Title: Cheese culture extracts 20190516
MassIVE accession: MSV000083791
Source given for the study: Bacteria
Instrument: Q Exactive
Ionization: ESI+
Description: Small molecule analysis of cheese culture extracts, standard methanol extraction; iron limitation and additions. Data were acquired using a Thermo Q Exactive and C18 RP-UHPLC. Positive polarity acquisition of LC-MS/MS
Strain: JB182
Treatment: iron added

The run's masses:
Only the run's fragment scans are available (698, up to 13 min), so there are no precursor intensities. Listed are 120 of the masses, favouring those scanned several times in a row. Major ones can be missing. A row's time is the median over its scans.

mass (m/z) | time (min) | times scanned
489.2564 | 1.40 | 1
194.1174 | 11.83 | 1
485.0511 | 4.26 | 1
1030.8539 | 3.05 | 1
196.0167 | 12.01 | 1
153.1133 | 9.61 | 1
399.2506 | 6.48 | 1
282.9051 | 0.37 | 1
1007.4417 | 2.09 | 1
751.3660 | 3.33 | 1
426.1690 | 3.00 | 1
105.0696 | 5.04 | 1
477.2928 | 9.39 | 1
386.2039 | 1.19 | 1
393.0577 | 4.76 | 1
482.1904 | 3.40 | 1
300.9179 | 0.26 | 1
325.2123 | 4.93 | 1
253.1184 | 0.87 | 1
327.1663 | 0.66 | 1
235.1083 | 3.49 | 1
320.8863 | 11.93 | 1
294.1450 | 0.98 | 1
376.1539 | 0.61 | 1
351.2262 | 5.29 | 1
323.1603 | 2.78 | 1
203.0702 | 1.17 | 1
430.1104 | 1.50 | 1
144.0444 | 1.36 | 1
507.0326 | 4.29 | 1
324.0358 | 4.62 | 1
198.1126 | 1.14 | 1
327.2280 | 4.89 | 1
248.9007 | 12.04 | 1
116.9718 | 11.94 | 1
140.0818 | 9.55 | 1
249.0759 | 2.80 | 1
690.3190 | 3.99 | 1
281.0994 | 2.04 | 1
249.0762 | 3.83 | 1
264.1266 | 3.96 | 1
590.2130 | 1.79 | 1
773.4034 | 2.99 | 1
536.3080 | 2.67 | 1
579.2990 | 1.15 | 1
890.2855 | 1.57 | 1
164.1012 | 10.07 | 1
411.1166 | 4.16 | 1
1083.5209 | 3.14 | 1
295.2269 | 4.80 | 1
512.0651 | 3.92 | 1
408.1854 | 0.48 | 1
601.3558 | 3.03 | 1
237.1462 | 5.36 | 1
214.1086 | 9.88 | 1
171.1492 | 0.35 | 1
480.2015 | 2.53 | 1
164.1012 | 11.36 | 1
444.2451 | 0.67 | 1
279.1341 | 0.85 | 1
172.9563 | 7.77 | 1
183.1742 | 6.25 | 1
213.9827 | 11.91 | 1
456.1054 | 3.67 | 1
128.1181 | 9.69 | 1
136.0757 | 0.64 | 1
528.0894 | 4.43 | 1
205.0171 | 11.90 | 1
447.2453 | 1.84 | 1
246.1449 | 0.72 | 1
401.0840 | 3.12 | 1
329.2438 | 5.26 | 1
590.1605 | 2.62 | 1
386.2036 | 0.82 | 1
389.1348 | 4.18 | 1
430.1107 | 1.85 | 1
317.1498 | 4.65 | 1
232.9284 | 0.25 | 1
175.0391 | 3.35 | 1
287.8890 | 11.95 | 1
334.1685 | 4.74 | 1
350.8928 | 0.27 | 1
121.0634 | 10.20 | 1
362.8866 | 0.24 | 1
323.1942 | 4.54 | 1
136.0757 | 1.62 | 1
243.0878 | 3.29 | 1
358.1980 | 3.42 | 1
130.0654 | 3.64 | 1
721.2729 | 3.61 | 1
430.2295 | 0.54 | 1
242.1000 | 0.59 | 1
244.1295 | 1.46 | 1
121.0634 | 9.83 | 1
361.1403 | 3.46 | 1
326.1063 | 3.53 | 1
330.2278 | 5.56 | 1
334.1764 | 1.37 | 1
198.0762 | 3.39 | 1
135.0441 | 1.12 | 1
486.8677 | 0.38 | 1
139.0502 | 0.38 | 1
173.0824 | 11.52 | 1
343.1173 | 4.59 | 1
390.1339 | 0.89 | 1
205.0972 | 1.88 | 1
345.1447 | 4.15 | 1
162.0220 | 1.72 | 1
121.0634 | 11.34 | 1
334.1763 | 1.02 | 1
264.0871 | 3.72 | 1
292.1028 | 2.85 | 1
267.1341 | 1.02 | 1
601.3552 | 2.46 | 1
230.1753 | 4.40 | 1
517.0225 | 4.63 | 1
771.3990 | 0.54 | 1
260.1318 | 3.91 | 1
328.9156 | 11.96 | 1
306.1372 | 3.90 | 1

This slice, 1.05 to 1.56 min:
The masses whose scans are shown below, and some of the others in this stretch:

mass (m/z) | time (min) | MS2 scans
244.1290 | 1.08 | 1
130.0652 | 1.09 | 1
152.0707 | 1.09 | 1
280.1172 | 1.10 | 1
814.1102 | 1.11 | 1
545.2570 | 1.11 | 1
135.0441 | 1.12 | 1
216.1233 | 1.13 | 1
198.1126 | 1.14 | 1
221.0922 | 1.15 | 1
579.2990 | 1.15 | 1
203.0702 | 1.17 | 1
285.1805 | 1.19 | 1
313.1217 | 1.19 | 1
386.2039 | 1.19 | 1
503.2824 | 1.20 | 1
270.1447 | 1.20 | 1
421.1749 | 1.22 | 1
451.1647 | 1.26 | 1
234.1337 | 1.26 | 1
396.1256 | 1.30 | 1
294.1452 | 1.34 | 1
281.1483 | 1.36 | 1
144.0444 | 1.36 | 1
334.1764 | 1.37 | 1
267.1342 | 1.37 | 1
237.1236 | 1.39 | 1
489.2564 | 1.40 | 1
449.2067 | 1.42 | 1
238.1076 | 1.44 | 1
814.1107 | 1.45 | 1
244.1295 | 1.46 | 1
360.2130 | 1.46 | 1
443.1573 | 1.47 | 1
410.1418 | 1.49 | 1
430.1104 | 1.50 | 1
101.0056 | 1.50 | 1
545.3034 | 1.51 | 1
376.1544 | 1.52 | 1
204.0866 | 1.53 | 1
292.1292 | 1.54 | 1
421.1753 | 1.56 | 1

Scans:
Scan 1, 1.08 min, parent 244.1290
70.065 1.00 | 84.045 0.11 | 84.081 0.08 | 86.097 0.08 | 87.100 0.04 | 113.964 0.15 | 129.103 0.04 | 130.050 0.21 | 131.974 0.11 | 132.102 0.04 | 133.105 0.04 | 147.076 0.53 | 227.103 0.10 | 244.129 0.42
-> The ion is C10H18N3O4+. May be an in-source fragment. (p = 1.00).
Peaks: 70.065: C4H8N+; 84.045: C4H6NO+; 84.081: C5H10N+; 86.097: C5H12N+; 129.103: C6H13N2O+; 130.050: C5H8NO3+; 147.076: C5H11N2O3+; 227.103: C10H15N2O4+; 244.129: precursor

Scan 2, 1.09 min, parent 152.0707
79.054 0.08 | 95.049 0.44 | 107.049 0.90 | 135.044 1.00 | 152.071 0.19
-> The ion is C8H10NO2+. (p = 1.00).
Peaks: 79.054: C6H7+; 95.049: C6H7O+; 107.049: C7H7O+; 135.044: C8H7O2+; 152.071: precursor

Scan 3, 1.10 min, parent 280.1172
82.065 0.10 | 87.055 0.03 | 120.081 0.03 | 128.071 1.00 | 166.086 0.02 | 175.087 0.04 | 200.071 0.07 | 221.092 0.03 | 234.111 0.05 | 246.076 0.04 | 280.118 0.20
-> Tentative formulas, best first: C14H18NO5+ 0.51. Top candidate: [M+H]+ of C14H17NO5. If C14H18NO5+: assigned ions: 246.076 C13H12NO4+, 200.071 C12H10NO2+, 128.071 C6H10NO2+, 82.065 C5H8N+.

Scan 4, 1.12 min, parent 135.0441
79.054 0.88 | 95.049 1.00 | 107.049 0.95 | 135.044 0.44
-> The ion is C8H7O2+. (p = 1.00).
Peaks: 79.054: C6H7+; 107.049: C7H7O+; 135.044: precursor

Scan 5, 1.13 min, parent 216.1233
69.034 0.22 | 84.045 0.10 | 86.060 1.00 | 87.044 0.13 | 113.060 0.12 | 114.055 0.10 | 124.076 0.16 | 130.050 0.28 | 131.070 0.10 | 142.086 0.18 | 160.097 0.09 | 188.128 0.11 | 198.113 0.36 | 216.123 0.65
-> Level 3: related to the [M+H-H2O]+ ion of pantothenic acid, CC(C)(CO)C(O)C(O)=NCCC(=O)O, with +CH2 (+14.0157 Da). That gives C10H18NO4+. Reads as one more CH2 (methylated form or homolog). The link is tentative.
Peaks: 69.034: C4H5O+; 84.045: C4H6NO+; 86.060: C4H8NO+; 87.044: C4H7O2+; 113.060: C6H9O2+; 114.055: C5H8NO2+; 124.076: C7H10NO+; 130.050: C5H8NO3+; 131.070: C6H11O3+; 142.086: C7H12NO2+; 160.097: C7H14NO3+; 188.128: C9H18NO3+; 198.113: C10H16NO3+; 216.123: precursor

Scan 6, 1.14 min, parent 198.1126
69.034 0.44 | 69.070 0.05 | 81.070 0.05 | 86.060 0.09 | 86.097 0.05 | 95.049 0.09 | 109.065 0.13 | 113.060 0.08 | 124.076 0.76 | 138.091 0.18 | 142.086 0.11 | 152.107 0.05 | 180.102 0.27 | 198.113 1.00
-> The ion is C10H16NO3+. (p = 0.99).
Peaks: 69.034: C4H5O+; 69.070: C5H9+; 81.070: C6H9+; 86.060: C4H8NO+; 86.097: C5H12N+; 95.049: C6H7O+; 109.065: C7H9O+; 113.060: C6H9O2+; 124.076: C7H10NO+; 138.091: C8H12NO+; 142.086: C7H12NO2+; 152.107: C9H14NO+; 180.102: C10H14NO2+; 198.113: precursor

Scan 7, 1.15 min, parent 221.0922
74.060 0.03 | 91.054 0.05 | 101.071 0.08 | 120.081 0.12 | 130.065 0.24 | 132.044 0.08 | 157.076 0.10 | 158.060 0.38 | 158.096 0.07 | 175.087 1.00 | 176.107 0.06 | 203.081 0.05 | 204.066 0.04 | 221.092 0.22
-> The ion is C11H13N2O3+. (p = 1.00).
Peaks: 91.054: C7H7+; 101.071: C4H9N2O+; 120.081: C8H10N+; 130.065: C9H8N+; 132.044: C8H6NO+; 157.076: C10H9N2+; 158.060: C10H8NO+; 175.087: C10H11N2O+; 203.081: C11H11N2O2+; 221.092: precursor

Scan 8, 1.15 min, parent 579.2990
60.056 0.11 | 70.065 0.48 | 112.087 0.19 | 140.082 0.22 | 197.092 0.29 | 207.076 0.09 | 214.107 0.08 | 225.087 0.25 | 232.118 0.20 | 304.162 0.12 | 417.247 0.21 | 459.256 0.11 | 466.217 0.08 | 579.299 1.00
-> Precursor loses C6H10O5 to 417.247. Low-mass fragments fit 140.082 C6H10N3O+, 112.087 C5H10N3+, 70.065 C4H8N+. Often a marker: 70.065 (proline immonium); isomers are possible.

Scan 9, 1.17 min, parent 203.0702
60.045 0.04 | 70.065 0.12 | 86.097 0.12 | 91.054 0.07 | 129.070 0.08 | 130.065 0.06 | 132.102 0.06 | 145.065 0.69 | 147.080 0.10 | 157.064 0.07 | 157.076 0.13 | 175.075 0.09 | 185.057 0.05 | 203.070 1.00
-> Precursor loses CO to 175.075, C2H2O3 to 129.070. Low-mass fragments fit 157.076 C10H9N2+, 130.065 C9H8N+, 129.070 C10H9+, 91.054 C7H7+, 86.097 C5H12N+, 70.065 C4H8N+, 60.045 C2H6NO+. Often a marker: 86.097 (leucine or isoleucine immonium), 70.065 (proline immonium); isomers are possible.

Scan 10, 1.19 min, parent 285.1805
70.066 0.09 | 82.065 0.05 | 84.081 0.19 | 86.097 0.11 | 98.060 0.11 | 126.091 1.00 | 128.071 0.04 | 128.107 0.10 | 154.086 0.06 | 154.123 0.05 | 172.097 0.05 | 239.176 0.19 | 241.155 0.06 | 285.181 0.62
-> Ion C14H25N2O4+, likely [M+H]+ of C14H24N2O4; structure open. (p = 0.95). Likely class: Carboxylic acids and derivatives.
Peaks: 70.066: C4H8N+; 82.065: C5H8N+; 84.081: C5H10N+; 86.097: C5H12N+; 98.060: C5H8NO+; 126.091: C7H12NO+; 128.071: C6H10NO2+; 128.107: C7H14NO+; 154.086: C8H12NO2+; 154.123: C9H16NO+; 172.097: C8H14NO3+; 239.176: C13H23N2O2+; 241.155: C12H21N2O3+; 285.181: precursor

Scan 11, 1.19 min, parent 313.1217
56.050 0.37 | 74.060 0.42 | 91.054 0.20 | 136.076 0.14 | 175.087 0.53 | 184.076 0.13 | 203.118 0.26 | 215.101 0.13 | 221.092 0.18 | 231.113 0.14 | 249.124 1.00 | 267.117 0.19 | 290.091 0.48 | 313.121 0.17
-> Ion C14H21N2O4S+, likely [M+H]+ of C14H20N2O4S; structure open. (p = 0.96).
Peaks: 56.050: C3H6N+; 74.060: C3H8NO+; 91.054: C7H7+; 136.076: C8H10NO+; 175.087: C10H11N2O+; 184.076: C12H10NO+; 203.118: C12H15N2O+; 221.092: C11H13N2O3+; 231.113: C13H15N2O2+; 249.124: C13H17N2O3+; 267.117: C13H19N2O2S+; 313.121: precursor
Possible structures for C14H20N2O4S [M+H]+ (probability): CS(=O)CCC(N)C(=O)NC(Cc1ccccc1)C(=O)O (in silico): 0.22; other: 0.78

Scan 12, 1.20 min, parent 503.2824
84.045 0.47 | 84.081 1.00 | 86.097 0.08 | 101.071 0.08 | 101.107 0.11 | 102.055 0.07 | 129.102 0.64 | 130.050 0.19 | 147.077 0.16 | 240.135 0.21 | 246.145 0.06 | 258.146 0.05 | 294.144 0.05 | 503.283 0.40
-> Ion C21H39N6O8+, likely [M+H]+ of C21H38N6O8; structure open. (p = 0.98).
Peaks: 84.045: C4H6NO+; 84.081: C5H10N+; 86.097: C5H12N+; 101.071: C4H9N2O+; 101.107: C5H13N2+; 102.055: C4H8NO2+; 129.102: C6H13N2O+; 130.050: C5H8NO3+; 147.077: C5H11N2O3+; 240.135: C11H18N3O3+; 246.145: C10H20N3O4+; 258.146: C11H20N3O4+; 503.283: precursor
Possible structures for C21H38N6O8 [M+H]+ (probability): CC(C)CC(NC(=O)C(CC(N)=O)NC(=O)C(CCC(=O)O)NC(=O)C(N)CCCCN)C(=O)O (in silico): 0.11; CCC(C)C(NC(=O)C(CC(N)=O)NC(=O)C(CCC(=O)O)NC(=O)C(N)CCCCN)C(=O)O (in silico): 0.03; other: 0.86

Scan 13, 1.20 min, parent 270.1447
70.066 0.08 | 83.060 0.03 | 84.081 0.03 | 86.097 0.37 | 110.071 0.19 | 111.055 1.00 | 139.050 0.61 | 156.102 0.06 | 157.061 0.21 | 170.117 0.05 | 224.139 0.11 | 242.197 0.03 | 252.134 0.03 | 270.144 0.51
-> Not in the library, but it fragments like Histidinyl-Leucine (CC(C)CC(NC(=O)C(N)Cc1c[nH]cn1)C(=O)O) offset by +0.9840 = +O -HN. So [M+H]+ of C12H19N3O4. The scaffold is a hypothesis.
Peaks: 70.066: C4H8N+; 83.060: C4H7N2+; 84.081: C5H10N+; 86.097: C5H12N+; 110.071: C5H8N3+; 111.055: C5H7N2O+; 139.050: C6H7N2O2+; 157.061: C6H9N2O3+; 224.139: C11H18N3O2+; 252.134: C12H18N3O3+; 270.144: precursor

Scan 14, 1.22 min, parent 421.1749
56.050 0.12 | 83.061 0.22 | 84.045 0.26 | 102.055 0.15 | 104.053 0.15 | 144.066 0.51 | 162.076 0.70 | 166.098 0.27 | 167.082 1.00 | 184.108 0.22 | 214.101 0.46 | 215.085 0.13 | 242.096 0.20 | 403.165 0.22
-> Ion C16H29N4O7S+, likely [M+H]+ of C16H28N4O7S; structure open. (p = 1.00).
Peaks: 56.050: C3H6N+; 83.061: C4H7N2+; 84.045: C4H6NO+; 102.055: C4H8NO2+; 104.053: C4H10NS+; 144.066: C6H10NO3+; 162.076: C6H12NO4+; 166.098: C8H12N3O+; 167.082: C8H11N2O2+; 184.108: C8H14N3O2+; 214.101: C9H16N3OS+; 215.085: C9H15N2O2S+; 242.096: C10H16N3O2S+; 403.165: C16H27N4O6S+
Possible structures for C16H28N4O7S [M+H]+ (probability): COC(=O)C(CCC(=O)O)NC(=O)C(CCSC)NC(=O)C(N)CCC(N)=O (in silico): 0.19; other: 0.81

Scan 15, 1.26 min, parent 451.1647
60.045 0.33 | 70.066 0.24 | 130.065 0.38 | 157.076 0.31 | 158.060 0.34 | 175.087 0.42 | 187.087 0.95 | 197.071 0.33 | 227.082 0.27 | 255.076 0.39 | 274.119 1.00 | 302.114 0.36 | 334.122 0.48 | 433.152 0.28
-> Ion C20H27N4O6S+, likely [M+H]+ of C20H26N4O6S; structure open. (p = 0.82).
Peaks: 60.045: C2H6NO+; 70.066: C4H8N+; 130.065: C9H8N+; 157.076: C10H9N2+; 158.060: C10H8NO+; 175.087: C10H11N2O+; 187.087: C11H11N2O+; 227.082: C13H11N2O2+; 274.119: C14H16N3O3+; 302.114: C15H16N3O4+; 334.122: C16H20N3O3S+

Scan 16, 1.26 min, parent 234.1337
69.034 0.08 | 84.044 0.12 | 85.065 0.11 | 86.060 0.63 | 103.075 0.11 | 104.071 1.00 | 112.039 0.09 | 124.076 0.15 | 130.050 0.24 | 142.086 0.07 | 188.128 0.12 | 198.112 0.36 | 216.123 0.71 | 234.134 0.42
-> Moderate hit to Hopantenic acid, CC(C)(CO)C(O)C(=O)NCCCC(=O)O; C10H19NO5 as [M+H]+. The formula is firmer than the structure.
Peaks: 69.034: C4H5O+; 84.044: C4H6NO+; 85.065: C5H9O+; 86.060: C4H8NO+; 103.075: C5H11O2+; 104.071: C4H10NO2+; 112.039: C5H6NO2+; 130.050: C5H8NO3+; 198.112: C10H16NO3+; 216.123: C10H18NO4+; 234.134: precursor

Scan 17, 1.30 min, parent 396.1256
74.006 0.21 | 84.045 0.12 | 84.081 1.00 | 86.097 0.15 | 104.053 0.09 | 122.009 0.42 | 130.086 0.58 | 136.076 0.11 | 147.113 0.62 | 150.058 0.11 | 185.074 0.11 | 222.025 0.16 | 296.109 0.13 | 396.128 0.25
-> Tentative formulas, best first: C14H26N3O6S2+ 0.19. Low-mass fragments fit 147.113 C6H15N2O2+, 136.076 C8H10NO+, 130.086 C6H12NO2+, 86.097 C5H12N+, 84.081 C5H10N+, 84.045 C4H6NO+. Often a marker: 86.097 (leucine or isoleucine immonium), 84.081 (lysine or pipecolate immonium); isomers are possible.

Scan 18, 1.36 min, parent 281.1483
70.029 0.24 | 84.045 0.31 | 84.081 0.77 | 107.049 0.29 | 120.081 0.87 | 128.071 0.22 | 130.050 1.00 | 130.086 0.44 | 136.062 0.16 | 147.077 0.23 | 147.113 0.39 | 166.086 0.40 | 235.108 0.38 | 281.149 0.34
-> Low-mass fragments fit 166.086 C9H12NO2+, 147.113 C6H15N2O2+, 147.077 C5H11N2O3+, 136.062 C5H6N5+, 130.086 C6H12NO2+, 130.050 C5H8NO3+, 128.071 C6H10NO2+, 120.081 C8H10N+, 107.049 C7H7O+, 84.081 C5H10N+, 84.045 C4H6NO+, 70.029 C3H4NO+. Often a marker: 136.062 (protonated adenine), 120.081 (phenylalanine immonium), 84.081 (lysine or pipecolate immonium); isomers are possible.

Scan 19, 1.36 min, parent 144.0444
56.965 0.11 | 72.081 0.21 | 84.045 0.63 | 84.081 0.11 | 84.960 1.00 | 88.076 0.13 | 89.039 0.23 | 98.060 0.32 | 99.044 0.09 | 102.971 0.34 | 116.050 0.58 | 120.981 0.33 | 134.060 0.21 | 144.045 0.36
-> Ion formula probably C9H6NO+. This ion alone may not settle the call.

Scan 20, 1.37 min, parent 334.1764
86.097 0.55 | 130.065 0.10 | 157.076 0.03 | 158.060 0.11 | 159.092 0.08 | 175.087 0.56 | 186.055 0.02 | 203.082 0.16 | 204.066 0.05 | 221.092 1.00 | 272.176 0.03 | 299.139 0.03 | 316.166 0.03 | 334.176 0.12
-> Ion C17H24N3O4+, likely [M+H]+ of C17H23N3O4; structure open. (p = 0.97).
Peaks: 86.097: C5H12N+; 130.065: C9H8N+; 158.060: C10H8NO+; 159.092: C10H11N2+; 175.087: C10H11N2O+; 203.082: C11H11N2O2+; 204.066: C11H10NO3+; 221.092: C11H13N2O3+; 334.176: precursor
Possible structures for C17H23N3O4 [M+H]+ (probability): CC(C)CC(N)C(=O)NC(CC1C(=O)Nc2ccccc21)C(=O)O (in silico): 0.11; other: 0.89

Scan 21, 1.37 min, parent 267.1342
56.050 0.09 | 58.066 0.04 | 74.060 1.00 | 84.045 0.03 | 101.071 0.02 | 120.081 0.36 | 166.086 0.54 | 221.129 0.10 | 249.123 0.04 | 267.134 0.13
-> C13H18N2O4, seen as [M+H]+. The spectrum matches H-Thr-Phe-OH, c1ccccc1CC(NC(=O)C(N)C(C)O)C(=O)O (MSI level 2).
Peaks: 56.050: C3H6N+; 58.066: C3H8N+; 74.060: C3H8NO+; 84.045: C4H6NO+; 101.071: C4H9N2O+; 120.081: C8H10N+ phenylalanine immonium; 166.086: C9H12NO2+; 221.129: C12H17N2O2+; 249.123: C13H17N2O3+; 267.134: precursor

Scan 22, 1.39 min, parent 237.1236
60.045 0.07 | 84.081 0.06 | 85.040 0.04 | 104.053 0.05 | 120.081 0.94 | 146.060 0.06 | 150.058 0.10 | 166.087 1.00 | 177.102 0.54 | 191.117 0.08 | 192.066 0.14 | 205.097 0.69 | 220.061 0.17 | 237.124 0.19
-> Ion C12H17N2O3+, likely [M+H]+ of C12H16N2O3; structure open. (p = 0.96).
Peaks: 60.045: C2H6NO+; 84.081: C5H10N+; 85.040: C3H5N2O+; 120.081: C8H10N+; 146.060: C9H8NO+; 166.087: C9H12NO2+; 177.102: C10H13N2O+; 192.066: C10H10NO3+; 205.097: C11H13N2O2+; 237.124: precursor
Possible structures for C12H16N2O3 [M+H]+ (probability): Ala-phe, CC(N)C(=O)NC(Cc1ccccc1)C(=O)O: 0.09; beta-Ala-Phe, NCCC(=O)NC(Cc1ccccc1)C(=O)O: 0.08; other: 0.83

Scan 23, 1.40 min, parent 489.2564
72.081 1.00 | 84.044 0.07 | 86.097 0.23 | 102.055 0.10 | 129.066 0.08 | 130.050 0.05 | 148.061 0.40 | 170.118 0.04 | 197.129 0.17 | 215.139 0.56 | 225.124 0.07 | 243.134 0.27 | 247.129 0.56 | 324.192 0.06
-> Ion C21H37N4O9+, likely [M+H]+ of C21H36N4O9; structure open. (p = 1.00).
Peaks: 72.081: C4H10N+; 84.044: C4H6NO+; 86.097: C5H12N+; 102.055: C4H8NO2+; 129.066: C5H9N2O2+; 130.050: C5H8NO3+; 148.061: C5H10NO4+; 170.118: C9H16NO2+; 197.129: C10H17N2O2+; 215.139: C10H19N2O3+; 225.124: C11H17N2O3+; 243.134: C11H19N2O4+; 247.129: C10H19N2O5+; 324.192: C16H26N3O4+
Possible structures for C21H36N4O9 [M+H]+ (probability): CC(C)CC(NC(=O)C(N)CCC(=O)O)C(=O)NC(C(=O)NC(CCC(=O)O)C(=O)O)C(C)C (in silico): 0.06; CCC(C)C(NC(=O)C(N)CCC(=O)O)C(=O)NC(C(=O)NC(CCC(=O)O)C(=O)O)C(C)C (in silico): 0.04; other: 0.90

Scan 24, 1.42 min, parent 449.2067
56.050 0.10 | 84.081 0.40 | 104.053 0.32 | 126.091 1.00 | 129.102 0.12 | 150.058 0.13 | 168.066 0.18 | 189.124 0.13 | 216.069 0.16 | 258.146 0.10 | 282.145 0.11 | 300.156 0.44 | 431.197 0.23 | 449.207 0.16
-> Ion C18H33N4O7S+, likely [M+H]+ of C18H32N4O7S; structure open. (p = 0.98). Likely class: Carboxylic acids and derivatives.
Peaks: 56.050: C3H6N+; 84.081: C5H10N+; 104.053: C4H10NS+; 126.091: C7H12NO+; 129.102: C6H13N2O+; 150.058: C5H12NO2S+; 168.066: C8H10NO3+; 189.124: C8H17N2O3+; 216.069: C9H14NO3S+; 258.146: C11H20N3O4+; 282.145: C13H20N3O4+; 300.156: C13H22N3O5+; 431.197: C18H31N4O6S+; 449.207: precursor
Possible structures for C18H32N4O7S [M+H]+ (probability): CSCCC(NC(=O)CCC(N)C(=O)NC(CCCCNC(C)=O)C(=O)O)C(=O)O (in silico): 0.13; other: 0.87

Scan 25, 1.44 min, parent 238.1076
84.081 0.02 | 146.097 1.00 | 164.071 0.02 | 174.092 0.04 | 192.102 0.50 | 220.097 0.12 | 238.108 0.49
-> Ion C12H16NO4+, likely [M+H]+ of C12H15NO4; structure open. (p = 0.97).
Peaks: 146.097: C10H12N+; 174.092: C11H12NO+; 192.102: C11H14NO2+; 220.097: C12H14NO3+; 238.108: precursor

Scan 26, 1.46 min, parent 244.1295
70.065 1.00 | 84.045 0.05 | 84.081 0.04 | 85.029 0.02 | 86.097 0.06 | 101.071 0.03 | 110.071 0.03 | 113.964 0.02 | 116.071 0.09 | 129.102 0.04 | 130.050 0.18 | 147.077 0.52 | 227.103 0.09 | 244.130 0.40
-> Likely Pro-Gln, NC(=O)CCC(NC(=O)C1CCCN1)C(=O)O or a close isomer (C10H17N3O4, [M+H]+). (p = 0.83). Likely class: Carboxylic acids and derivatives.
Peaks: 70.065: C4H8N+; 84.045: C4H6NO+; 86.097: C5H12N+; 116.071: C5H10NO2+; 129.102: C6H13N2O+; 130.050: C5H8NO3+; 147.077: C5H11N2O3+; 227.103: C10H15N2O4+; 244.130: precursor

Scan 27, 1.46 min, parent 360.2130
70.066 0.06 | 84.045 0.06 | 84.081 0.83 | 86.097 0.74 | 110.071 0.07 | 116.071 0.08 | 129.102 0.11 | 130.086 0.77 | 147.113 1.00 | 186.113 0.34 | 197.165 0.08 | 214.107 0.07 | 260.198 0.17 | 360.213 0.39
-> Ion C16H30N3O6+, likely [M+H]+ of C16H29N3O6; structure open. (p = 0.99).
Peaks: 70.066: C4H8N+; 84.045: C4H6NO+; 84.081: C5H10N+; 86.097: C5H12N+; 110.071: C5H8N3+; 116.071: C5H10NO2+; 129.102: C6H13N2O+; 130.086: C6H12NO2+; 147.113: C6H15N2O2+; 186.113: C9H16NO3+; 197.165: C11H21N2O+; 214.107: C10H16NO4+; 260.198: C12H26N3O3+; 360.213: precursor
Possible structures for C16H29N3O6 [M+H]+ (probability): CC(C)CC(NC(=O)CCC(=O)O)C(=O)NC(CCCCN)C(=O)O (in silico): 0.07; CCC(C)C(NC(=O)CCC(=O)O)C(=O)NC(CCCCN)C(=O)O (in silico): 0.04; other: 0.89

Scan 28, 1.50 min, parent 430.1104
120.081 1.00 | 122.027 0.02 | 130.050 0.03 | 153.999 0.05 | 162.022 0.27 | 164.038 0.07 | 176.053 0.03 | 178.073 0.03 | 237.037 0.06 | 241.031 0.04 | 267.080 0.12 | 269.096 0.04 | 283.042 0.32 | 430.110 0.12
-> Ion C17H24N3O6S2+, likely [M+H]+ of C17H23N3O6S2; structure open. (p = 0.99).
Peaks: 120.081: C8H10N+; 153.999: C3H8NO2S2+; 162.022: C5H8NO3S+; 164.038: C5H10NO3S+; 267.080: C12H15N2O3S+; 430.110: precursor
Possible structures for C17H23N3O6S2 [M+H]+ (probability): CC(=O)NC(CSSCC(NC(=O)C(N)Cc1ccccc1)C(=O)O)C(=O)O (in silico): 0.21; other: 0.79

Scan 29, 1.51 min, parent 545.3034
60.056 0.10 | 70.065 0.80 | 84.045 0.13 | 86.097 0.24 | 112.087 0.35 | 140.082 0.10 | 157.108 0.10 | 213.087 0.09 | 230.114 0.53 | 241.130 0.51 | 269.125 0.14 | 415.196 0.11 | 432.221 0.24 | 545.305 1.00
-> Ion C22H41N8O8+, likely [M+H]+ of C22H40N8O8; structure open. (p = 0.98).
Peaks: 70.065: C4H8N+; 84.045: C4H6NO+; 86.097: C5H12N+; 112.087: C5H10N3+; 140.082: C6H10N3O+; 157.108: C6H13N4O+; 213.087: C9H13N2O4+; 230.114: C9H16N3O4+; 241.130: C10H17N4O3+; 269.125: C11H17N4O4+; 432.221: C16H30N7O7+; 545.305: precursor

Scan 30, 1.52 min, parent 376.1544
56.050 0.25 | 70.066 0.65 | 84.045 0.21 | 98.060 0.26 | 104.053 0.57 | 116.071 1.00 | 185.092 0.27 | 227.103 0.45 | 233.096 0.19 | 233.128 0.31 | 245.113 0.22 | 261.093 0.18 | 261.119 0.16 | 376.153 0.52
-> Ion C15H26N3O6S+, likely [M+H]+ of C15H25N3O6S; structure open. (p = 0.76).
Peaks: 56.050: C3H6N+; 70.066: C4H8N+; 84.045: C4H6NO+; 98.060: C5H8NO+; 104.053: C4H10NS+; 116.071: C5H10NO2+; 185.092: C8H13N2O3+; 227.103: C10H15N2O4+; 233.096: C9H17N2O3S+; 233.128: C13H17N2O2+; 245.113: C10H17N2O5+; 261.093: C13H15N3OS+•; 376.153: precursor
Possible structures for C15H25N3O6S [M+H]+ (probability): Glu-Met-Pro, CSCCC(NC(=O)C(N)CCC(=O)O)C(=O)N1CCCC1C(=O)O: 0.12; Met-Glu-Pro, CSCCC(N)C(=O)NC(CCC(=O)O)C(=O)N1CCCC1C(=O)O: 0.08; Met-Pro-Glu, CSCCC(N)C(=O)N1CCCC1C(=O)NC(CCC(=O)O)C(=O)O: 0.06; other: 0.74

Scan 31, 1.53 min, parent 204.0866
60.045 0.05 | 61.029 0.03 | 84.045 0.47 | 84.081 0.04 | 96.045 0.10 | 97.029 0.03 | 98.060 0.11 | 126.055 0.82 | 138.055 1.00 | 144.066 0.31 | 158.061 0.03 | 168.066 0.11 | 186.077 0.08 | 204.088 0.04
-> Level 2: N-acetylglucosamine | C8H15NO6 | [M+H-H2O]+ | CC(O)=NC1C(O)OC(CO)C(O)C1O The isomer N-Acetyl-D-Mannosamine (CC(=O)NC(C=O)C(O)C(O)C(O)CO) fits about as well.
Peaks: 60.045: C2H6NO+; 61.029: C2H5O2+; 84.045: C4H6NO+; 96.045: C5H6NO+; 97.029: C5H5O2+; 98.060: C5H8NO+; 126.055: C6H8NO2+; 138.055: C7H8NO2+; 144.066: C6H10NO3+; 168.066: C8H10NO3+; 186.077: C8H12NO4+; 204.088: precursor

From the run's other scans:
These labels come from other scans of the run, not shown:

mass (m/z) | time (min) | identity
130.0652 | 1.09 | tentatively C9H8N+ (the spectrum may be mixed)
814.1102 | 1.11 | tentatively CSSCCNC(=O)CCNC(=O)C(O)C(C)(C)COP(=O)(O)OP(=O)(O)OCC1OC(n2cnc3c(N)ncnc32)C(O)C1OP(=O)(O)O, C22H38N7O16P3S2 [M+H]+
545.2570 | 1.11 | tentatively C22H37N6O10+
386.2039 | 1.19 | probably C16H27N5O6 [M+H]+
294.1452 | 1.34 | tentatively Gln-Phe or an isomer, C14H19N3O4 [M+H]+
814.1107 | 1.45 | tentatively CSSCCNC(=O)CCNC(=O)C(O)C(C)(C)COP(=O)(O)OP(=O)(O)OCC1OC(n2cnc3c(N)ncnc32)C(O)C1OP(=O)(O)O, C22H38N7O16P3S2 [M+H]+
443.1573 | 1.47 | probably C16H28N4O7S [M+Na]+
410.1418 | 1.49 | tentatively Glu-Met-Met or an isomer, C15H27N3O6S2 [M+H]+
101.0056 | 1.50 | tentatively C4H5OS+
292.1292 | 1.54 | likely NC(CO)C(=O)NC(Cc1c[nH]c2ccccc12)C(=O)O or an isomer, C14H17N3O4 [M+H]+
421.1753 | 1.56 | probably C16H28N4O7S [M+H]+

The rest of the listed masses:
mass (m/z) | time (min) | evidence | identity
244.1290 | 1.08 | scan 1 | C10H18N3O4+
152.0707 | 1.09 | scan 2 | C8H10NO2+
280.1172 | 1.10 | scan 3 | unassigned
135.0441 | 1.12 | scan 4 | C8H7O2+
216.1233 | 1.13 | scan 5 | C10H18NO4+
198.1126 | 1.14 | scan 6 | C10H16NO3+
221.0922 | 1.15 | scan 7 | C11H13N2O3+
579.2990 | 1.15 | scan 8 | unassigned
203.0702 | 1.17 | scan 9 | unassigned
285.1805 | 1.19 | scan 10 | probably C14H24N2O4 [M+H]+
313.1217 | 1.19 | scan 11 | probably C14H20N2O4S [M+H]+
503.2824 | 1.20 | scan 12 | probably C21H38N6O8 [M+H]+
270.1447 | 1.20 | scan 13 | probably C12H19N3O4 [M+H]+
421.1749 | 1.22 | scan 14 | probably C16H28N4O7S [M+H]+
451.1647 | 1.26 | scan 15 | probably C20H26N4O6S [M+H]+
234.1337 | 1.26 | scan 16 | tentatively Hopantenic acid or an isomer, C10H19NO5 [M+H]+
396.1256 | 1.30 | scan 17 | unassigned
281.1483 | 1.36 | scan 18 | unassigned
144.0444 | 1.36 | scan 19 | tentatively C9H6NO+
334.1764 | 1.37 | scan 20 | probably C17H23N3O4 [M+H]+
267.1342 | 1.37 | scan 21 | putatively H-Thr-Phe-OH, C13H18N2O4 [M+H]+
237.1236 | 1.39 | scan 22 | probably C12H16N2O3 [M+H]+
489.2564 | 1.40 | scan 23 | probably C21H36N4O9 [M+H]+
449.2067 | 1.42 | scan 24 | probably C18H32N4O7S [M+H]+
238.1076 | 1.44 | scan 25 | probably C12H15NO4 [M+H]+
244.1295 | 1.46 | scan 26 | likely Pro-Gln or an isomer, C10H17N3O4 [M+H]+
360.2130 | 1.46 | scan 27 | probably C16H29N3O6 [M+H]+
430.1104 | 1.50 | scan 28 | probably C17H23N3O6S2 [M+H]+
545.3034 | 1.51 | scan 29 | probably C22H40N8O8 [M+H]+
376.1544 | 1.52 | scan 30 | probably C15H25N3O6S [M+H]+
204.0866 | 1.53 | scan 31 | putatively N-acetylglucosamine or an isomer, C8H15NO6 [M+H-H2O]+